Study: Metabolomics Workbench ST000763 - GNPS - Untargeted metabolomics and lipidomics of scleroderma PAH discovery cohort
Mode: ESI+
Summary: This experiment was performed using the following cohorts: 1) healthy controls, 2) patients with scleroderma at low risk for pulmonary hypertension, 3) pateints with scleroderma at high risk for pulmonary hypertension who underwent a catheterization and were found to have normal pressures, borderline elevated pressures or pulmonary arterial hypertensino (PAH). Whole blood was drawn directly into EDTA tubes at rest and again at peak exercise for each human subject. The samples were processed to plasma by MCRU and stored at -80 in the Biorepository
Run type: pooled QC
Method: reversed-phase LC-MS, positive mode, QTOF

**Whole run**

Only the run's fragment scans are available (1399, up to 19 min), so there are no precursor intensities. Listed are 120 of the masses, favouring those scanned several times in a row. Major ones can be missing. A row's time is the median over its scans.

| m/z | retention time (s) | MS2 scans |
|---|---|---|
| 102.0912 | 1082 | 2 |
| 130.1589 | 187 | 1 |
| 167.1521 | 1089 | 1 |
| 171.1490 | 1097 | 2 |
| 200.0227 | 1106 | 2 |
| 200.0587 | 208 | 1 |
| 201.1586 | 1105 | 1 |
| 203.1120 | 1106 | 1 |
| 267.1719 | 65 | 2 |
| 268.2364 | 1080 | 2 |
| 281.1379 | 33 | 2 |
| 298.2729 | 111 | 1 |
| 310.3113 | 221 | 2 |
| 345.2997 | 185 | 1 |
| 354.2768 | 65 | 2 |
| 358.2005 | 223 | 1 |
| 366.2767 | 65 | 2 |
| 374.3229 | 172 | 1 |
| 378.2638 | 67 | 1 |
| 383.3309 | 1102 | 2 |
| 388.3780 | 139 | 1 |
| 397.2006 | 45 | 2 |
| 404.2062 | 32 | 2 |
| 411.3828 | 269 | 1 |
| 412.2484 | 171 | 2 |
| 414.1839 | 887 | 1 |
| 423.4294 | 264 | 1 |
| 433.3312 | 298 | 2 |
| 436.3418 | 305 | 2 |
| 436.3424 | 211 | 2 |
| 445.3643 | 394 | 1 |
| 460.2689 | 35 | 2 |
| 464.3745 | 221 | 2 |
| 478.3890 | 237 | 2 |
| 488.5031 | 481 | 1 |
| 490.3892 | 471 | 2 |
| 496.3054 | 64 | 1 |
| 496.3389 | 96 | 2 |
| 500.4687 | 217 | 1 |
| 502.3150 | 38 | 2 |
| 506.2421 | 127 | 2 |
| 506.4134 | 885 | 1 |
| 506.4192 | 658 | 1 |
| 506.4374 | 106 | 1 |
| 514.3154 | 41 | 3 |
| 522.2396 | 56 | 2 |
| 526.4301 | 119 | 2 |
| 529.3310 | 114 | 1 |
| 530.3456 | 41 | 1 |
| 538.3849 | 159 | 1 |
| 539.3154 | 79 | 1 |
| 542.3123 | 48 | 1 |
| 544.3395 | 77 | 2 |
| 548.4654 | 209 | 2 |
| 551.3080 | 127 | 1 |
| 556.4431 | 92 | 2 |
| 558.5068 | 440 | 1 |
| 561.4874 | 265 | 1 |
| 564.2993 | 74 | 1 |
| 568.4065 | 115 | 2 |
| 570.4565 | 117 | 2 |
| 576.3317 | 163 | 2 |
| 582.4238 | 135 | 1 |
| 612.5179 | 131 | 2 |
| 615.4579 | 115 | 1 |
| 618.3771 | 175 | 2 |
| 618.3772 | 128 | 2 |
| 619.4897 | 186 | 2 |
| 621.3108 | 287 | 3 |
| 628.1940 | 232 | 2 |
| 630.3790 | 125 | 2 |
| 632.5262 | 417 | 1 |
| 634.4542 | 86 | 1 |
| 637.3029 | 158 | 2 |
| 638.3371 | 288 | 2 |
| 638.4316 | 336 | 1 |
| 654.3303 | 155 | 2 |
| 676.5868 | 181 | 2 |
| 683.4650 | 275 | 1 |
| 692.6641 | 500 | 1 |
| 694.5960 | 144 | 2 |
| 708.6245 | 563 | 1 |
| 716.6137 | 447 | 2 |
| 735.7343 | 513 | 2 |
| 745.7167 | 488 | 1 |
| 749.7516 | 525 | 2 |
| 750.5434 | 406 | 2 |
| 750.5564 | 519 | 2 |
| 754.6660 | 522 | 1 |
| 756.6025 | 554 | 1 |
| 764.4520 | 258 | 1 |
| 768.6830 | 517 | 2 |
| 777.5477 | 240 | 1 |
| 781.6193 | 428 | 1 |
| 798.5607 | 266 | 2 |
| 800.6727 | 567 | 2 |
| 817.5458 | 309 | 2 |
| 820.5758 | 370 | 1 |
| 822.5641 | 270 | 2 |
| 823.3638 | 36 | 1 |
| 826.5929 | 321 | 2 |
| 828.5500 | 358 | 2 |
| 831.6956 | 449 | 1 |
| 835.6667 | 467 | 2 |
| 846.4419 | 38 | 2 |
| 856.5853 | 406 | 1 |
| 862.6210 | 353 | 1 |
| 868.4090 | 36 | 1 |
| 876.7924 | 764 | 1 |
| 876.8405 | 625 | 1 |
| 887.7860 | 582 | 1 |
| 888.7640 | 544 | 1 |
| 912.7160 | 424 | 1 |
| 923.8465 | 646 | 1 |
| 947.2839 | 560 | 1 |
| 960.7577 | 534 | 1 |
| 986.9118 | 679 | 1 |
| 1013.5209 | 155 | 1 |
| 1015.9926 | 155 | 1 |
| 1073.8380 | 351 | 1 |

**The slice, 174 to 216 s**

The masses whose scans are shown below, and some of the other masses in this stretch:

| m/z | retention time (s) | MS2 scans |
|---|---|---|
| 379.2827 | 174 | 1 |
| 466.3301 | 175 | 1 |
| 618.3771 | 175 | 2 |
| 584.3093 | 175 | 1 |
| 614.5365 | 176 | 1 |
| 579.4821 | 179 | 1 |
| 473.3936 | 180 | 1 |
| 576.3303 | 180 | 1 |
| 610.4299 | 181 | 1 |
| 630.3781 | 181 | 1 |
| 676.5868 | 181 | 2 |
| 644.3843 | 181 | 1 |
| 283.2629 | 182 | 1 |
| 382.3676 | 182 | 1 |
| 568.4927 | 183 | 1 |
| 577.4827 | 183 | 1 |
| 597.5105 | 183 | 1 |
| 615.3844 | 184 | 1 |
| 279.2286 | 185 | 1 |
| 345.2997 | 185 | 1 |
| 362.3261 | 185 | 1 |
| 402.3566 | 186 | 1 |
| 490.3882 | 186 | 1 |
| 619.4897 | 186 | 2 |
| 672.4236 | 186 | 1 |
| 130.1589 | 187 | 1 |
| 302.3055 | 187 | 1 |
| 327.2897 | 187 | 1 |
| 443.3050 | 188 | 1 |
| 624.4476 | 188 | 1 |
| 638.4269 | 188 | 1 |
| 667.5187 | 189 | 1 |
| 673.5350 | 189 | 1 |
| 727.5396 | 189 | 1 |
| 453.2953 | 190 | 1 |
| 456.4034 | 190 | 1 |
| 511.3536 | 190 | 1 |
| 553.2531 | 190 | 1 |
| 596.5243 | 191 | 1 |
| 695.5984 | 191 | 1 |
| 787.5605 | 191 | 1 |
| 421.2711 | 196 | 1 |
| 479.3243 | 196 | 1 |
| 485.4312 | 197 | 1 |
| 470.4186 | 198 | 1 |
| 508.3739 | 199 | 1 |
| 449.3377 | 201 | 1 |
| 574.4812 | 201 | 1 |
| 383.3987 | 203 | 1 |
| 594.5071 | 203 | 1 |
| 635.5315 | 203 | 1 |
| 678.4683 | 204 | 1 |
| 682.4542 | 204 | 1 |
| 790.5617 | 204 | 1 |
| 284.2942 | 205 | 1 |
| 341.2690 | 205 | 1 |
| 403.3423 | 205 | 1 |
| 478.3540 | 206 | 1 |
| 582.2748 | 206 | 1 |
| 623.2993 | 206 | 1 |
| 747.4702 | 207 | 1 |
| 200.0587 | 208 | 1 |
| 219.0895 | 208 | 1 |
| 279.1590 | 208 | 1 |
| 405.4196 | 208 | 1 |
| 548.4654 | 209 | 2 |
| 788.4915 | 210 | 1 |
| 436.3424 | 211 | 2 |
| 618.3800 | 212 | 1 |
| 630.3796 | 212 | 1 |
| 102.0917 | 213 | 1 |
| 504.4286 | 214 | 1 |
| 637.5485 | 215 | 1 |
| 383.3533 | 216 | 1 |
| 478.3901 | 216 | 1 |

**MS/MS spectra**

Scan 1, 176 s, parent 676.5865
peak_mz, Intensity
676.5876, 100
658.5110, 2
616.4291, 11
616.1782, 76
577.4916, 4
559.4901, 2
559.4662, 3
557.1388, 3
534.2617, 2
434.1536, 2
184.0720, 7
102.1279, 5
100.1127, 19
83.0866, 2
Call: By mass alone: 102.1279 C6H16N+, 100.1127 C6H14N+.

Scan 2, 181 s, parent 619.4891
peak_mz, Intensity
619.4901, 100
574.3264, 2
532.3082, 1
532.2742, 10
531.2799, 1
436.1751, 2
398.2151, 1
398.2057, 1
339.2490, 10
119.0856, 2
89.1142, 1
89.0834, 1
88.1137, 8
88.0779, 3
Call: Ion formula probably C36H68NaO6+. A better scan would help confirm this.

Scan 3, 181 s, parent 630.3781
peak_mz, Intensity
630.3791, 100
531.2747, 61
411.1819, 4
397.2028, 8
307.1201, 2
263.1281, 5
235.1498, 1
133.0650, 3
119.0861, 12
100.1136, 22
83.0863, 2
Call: By mass alone: 119.0861 C9H11+, 100.1136 C6H14N+. Ranked ion formulas (unconfirmed): C39H52NO6+ 0.23.

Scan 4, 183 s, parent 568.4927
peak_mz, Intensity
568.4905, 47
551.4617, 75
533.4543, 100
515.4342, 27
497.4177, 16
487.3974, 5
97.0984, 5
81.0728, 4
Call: Ion formula probably C34H66NO5+. A better scan would help confirm this.

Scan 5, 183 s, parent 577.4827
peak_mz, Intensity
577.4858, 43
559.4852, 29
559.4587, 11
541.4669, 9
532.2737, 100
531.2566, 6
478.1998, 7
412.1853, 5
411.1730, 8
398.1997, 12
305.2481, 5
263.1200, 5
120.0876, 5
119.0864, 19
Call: Ion formula probably C36H65O5+. A better scan would help confirm this. Some main peaks are unassigned, so the spectrum may be mixed.

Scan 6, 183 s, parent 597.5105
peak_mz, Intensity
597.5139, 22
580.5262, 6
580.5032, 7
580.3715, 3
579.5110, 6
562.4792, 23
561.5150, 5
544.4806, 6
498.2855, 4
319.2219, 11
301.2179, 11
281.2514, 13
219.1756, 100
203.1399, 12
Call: Ion formula probably C36H69O6+. A better scan would help confirm this. (p = 0.76).
Peak assignments: m/z 219.1756 C15H23O+ | m/z 301.2179 C20H29O2+ | m/z 597.5139 precursor

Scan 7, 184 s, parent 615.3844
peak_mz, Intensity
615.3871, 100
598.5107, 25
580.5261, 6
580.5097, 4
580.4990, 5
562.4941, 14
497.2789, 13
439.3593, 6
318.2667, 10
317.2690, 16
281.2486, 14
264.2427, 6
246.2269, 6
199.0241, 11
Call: Ion formula C34H56NaO8+; adduct and structure open. This ion alone may not settle the call.

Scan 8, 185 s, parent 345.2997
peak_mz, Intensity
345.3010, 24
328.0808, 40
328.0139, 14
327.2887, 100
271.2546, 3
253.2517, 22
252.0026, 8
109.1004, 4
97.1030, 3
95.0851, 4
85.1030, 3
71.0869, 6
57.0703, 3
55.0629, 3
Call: Ion C20H41O4+, likely [M+H]+ of C20H40O4; structure open. A better scan would help confirm this. (p = 0.85).
Peak assignments: m/z 71.0869 C5H11+ | m/z 327.2887 C20H39O3+ loss of H2O | m/z 345.3010 precursor

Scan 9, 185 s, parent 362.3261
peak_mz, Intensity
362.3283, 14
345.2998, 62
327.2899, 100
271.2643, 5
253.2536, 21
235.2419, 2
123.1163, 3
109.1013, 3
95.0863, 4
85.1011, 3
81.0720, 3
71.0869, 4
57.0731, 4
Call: Comes out with scan 8, and the two masses fit one molecule, C20H40O4, as [M+H]+ there and [M+NH4]+ here. Probably MG 17:0, C20H40O4, as [M+NH4]+. (p = 0.83).
Peak assignments: m/z 253.2536 C17H33O+ | m/z 271.2643 C17H35O2+ loss of C3H9NO2 | m/z 327.2899 C20H39O3+ loss of H2O + NH3 | m/z 345.2998 C20H41O4+ loss of NH3 | m/z 362.3283 precursor

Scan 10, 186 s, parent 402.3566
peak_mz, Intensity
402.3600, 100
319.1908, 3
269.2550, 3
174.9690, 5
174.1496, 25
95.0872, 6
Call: Ion formula probably C23H48NO4+. (p = 0.80).
Chance of each structure for C23H47NO4 [M+H]+: 1-(1,5-dihydroxypentan-3-ylamino)butan-2-yl tetradecanoate, CCCCCCCCCCCCCC(=O)OC(CC)CNC(CCO)CCO 0.23 | none of these 0.77
Peak assignments: m/z 174.1496 C9H20NO2+ | m/z 402.3600 precursor

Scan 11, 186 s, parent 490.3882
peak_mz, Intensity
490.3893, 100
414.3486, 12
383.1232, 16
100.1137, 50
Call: Ion formula C30H52NO4+; adduct and structure open. A better scan would help confirm this.

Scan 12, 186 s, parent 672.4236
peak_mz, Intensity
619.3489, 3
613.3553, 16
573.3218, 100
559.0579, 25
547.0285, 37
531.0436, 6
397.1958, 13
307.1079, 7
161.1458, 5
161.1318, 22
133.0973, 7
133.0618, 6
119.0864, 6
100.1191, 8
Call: Losses from the precursor: C3H9N to 613.3553. By mass alone: 133.0973 C5H13N2O2+, 119.0864 C9H11+.

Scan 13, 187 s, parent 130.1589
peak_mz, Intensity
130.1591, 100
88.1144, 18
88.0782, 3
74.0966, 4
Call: Ion formula probably C8H20N+. This spectrum alone may not be enough to confirm it.

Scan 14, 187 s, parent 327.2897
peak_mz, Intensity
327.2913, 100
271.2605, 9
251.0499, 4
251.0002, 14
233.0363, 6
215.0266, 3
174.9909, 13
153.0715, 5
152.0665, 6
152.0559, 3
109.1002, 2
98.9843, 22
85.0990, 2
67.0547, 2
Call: Ion formula probably C20H39O3+. This spectrum alone may not be enough to confirm it.

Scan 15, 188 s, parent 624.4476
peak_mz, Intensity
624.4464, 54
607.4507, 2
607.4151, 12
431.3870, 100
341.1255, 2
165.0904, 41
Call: Ion formula C35H62NO8+; adduct and structure open. A better scan would help confirm this.

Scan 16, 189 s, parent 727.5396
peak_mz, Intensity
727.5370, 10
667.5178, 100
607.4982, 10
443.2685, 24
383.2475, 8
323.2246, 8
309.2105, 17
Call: Ranked ion formulas (unconfirmed): C40H76N2O7P+ 0.18.

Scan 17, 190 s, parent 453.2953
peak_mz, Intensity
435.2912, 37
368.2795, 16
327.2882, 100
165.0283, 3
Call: Ion formula probably C22H46O7P+. A better scan would help confirm this.

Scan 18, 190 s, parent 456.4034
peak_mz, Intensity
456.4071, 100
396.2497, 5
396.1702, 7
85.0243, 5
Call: Ion formula probably C27H54NO4+.

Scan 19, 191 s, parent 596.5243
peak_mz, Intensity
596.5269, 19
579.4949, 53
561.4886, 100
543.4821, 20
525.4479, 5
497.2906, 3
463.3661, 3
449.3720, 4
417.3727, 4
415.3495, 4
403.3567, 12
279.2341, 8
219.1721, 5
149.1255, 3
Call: Ion formula probably C36H70NO5+. This ion alone may not settle the call. (p = 0.68).
Peak assignments: m/z 279.2341 C18H31O2+ | m/z 543.4821 C36H63O3+ loss of 2 H2O + NH3 | m/z 561.4886 C36H65O4+ loss of H2O + NH3 | m/z 596.5269 precursor

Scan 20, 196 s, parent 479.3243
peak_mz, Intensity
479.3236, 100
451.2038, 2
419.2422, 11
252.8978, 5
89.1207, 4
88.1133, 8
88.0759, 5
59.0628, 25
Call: By mass alone: 88.1133 C5H14N+, 88.0759 C4H10NO+.

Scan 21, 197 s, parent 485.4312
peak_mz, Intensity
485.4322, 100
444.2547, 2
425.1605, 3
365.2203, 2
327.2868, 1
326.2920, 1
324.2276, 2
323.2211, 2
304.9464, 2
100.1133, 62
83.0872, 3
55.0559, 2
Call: Ion formula probably C28H57N2O4+. A better scan would help confirm this. (p = 0.82).
Peak assignments: m/z 100.1133 C6H14N+ | m/z 485.4322 precursor

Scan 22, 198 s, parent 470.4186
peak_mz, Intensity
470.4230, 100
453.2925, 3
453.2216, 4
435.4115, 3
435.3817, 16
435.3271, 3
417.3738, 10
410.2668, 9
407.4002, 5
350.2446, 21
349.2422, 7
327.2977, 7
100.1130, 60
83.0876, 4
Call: Ion formula C28H56NO4+; adduct and structure open. A better scan would help confirm this. (p = 0.92).
Peak assignments: m/z 417.3738 C28H49O2+ loss of 2 H2O + NH3 | m/z 470.4230 precursor

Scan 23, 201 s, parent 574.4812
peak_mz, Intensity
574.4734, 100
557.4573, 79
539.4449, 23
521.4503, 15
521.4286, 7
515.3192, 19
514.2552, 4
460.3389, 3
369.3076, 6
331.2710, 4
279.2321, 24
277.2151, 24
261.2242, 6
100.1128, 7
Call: Losses from the precursor: NH3 to 557.4573, H2O + NH3 to 539.4449. By mass alone: 100.1128 C6H14N+. Ranked ion formulas (unconfirmed): C31H64N3O6+ 0.12.

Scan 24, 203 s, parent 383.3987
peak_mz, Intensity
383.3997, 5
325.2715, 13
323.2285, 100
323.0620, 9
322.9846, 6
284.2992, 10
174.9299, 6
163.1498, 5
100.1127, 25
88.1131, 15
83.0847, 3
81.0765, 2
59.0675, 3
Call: Ion formula probably C24H51N2O+.

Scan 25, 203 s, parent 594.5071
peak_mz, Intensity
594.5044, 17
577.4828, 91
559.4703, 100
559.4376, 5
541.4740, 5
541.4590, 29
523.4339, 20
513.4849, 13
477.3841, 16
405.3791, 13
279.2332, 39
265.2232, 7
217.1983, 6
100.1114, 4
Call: Losses from the precursor: NH3 to 577.4828, H2O + NH3 to 559.4703.

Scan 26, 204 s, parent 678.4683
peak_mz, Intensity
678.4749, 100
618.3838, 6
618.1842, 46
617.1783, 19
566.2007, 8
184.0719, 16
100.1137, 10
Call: Ion formula probably C35H69NO9P+. A better scan would help confirm this.

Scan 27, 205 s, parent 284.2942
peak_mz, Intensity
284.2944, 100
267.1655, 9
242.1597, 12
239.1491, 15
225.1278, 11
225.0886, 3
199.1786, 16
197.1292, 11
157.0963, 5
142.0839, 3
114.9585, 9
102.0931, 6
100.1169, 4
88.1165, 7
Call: Ion formula probably C18H38NO+.

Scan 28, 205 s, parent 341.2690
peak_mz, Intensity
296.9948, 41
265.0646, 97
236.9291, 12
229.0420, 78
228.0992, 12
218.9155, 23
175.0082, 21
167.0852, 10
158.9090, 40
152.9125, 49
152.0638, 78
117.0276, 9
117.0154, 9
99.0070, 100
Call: Ion formula C20H37O4+; adduct and structure open. A better scan would help confirm this.

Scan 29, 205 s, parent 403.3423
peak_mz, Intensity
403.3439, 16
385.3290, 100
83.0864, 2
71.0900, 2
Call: Ion formula C23H47O5+; adduct and structure open. A better scan would help confirm this.

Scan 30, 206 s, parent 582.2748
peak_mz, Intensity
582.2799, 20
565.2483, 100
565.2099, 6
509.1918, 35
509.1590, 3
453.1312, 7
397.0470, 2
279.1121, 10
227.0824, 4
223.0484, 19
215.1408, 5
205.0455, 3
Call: Ion formula probably C29H46NO7P2+. (p = 0.59).
Peak assignments: m/z 279.1121 C8H25O6P2+ | m/z 565.2483 C29H43O7P2+ loss of NH3 | m/z 582.2799 precursor

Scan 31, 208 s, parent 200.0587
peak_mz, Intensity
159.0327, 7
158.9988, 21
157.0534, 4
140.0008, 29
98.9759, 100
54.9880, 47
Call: Probably not a sample metabolite as such: calcium adduct ion, CaC7H14NO3+. (p = 0.58)

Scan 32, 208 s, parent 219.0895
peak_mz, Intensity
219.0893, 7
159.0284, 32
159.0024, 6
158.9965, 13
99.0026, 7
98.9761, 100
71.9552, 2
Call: Reads as metal adduct ion. (p = 0.71)

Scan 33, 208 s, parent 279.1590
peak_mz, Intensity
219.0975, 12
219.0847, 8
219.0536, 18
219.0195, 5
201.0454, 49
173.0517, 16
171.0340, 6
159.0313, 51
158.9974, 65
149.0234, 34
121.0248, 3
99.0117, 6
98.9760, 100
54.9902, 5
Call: Probably not a sample metabolite as such: calcium adduct ion, CaC10H27N2O4+. (p = 0.73)

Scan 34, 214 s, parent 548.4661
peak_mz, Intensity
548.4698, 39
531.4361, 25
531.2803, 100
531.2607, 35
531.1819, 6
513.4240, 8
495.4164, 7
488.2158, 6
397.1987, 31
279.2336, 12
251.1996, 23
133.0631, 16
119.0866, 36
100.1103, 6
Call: By mass alone: 119.0866 C9H11+.

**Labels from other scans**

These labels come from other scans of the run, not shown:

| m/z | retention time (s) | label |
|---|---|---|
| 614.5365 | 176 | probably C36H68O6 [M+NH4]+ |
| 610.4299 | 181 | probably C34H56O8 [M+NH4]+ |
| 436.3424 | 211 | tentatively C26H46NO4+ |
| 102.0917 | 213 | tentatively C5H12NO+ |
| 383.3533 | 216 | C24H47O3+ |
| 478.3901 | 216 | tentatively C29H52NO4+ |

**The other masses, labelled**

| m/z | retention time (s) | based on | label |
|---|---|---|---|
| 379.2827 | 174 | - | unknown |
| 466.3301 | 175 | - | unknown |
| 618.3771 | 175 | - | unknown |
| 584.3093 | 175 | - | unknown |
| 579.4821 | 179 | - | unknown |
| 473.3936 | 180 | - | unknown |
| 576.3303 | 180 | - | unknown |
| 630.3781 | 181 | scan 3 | unknown |
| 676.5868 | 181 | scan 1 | unknown |
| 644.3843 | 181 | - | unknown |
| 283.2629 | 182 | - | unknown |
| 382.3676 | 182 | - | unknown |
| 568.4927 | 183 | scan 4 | tentatively C34H66NO5+ |
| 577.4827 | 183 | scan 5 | tentatively C36H65O5+ (the spectrum may be mixed) |
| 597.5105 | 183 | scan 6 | tentatively C36H69O6+ |
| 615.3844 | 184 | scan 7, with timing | probably [M+Na]+ of the molecule that gives 610.4299 (C34H56O8) |
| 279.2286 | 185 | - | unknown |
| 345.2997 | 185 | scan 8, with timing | probably [M+H]+ of the molecule that gives 362.3261 (likely MG 17:0) |
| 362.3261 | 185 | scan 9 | likely MG 17:0, C20H40O4 [M+NH4]+ |
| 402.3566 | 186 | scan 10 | tentatively C23H48NO4+ |
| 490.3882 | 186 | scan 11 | probably C30H52NO4+ |
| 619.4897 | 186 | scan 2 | tentatively C36H68NaO6+ |
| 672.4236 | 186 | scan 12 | unknown |
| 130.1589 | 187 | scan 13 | tentatively C8H20N+ |
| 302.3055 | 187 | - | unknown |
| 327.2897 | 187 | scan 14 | tentatively C20H39O3+ |
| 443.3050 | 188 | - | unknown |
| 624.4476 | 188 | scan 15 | probably C35H62NO8+ |
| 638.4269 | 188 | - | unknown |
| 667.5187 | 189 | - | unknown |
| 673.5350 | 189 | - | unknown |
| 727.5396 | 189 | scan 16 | unknown |
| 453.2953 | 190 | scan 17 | tentatively C22H46O7P+ |
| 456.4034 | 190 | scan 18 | tentatively C27H54NO4+ |
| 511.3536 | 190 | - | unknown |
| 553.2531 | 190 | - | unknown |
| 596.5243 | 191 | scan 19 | tentatively C36H70NO5+ |
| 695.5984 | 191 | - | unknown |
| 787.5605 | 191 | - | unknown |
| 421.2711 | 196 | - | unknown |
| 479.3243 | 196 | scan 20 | unknown |
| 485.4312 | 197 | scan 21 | tentatively C28H57N2O4+ |
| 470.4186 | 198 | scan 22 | probably C28H56NO4+ |
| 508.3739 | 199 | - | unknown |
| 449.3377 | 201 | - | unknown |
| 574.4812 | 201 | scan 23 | unknown |
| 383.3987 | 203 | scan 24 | tentatively C24H51N2O+ |
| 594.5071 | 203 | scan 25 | unknown |
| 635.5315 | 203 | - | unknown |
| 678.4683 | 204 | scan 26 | tentatively C35H69NO9P+ |
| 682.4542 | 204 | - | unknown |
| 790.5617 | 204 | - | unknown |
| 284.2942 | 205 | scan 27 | tentatively C18H38NO+ |
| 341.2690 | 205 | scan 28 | probably C20H37O4+ |
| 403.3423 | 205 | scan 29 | probably C23H47O5+ |
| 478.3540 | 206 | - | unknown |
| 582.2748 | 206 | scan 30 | tentatively C29H46NO7P2+ |
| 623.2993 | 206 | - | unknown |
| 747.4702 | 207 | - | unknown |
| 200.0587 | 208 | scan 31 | probably a calcium adduct ion |
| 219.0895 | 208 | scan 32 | probably a metal adduct ion |
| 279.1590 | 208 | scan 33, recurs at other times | probably a calcium adduct ion (perhaps background, or a peak's tail) |
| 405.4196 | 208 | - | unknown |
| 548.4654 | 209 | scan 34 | unknown |
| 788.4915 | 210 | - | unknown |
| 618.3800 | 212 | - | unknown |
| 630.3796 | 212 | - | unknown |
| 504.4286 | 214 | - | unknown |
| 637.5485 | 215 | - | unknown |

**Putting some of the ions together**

- At 181 s, 2 masses probably come from one molecule, C34H56O8: 610.4299 [M+NH4]+ and 615.3844 [M+Na]+.
- At 185 s, 2 masses probably come from one molecule, likely MG 17:0 (C20H40O4): 362.3261 [M+NH4]+ and 345.2997 [M+H]+.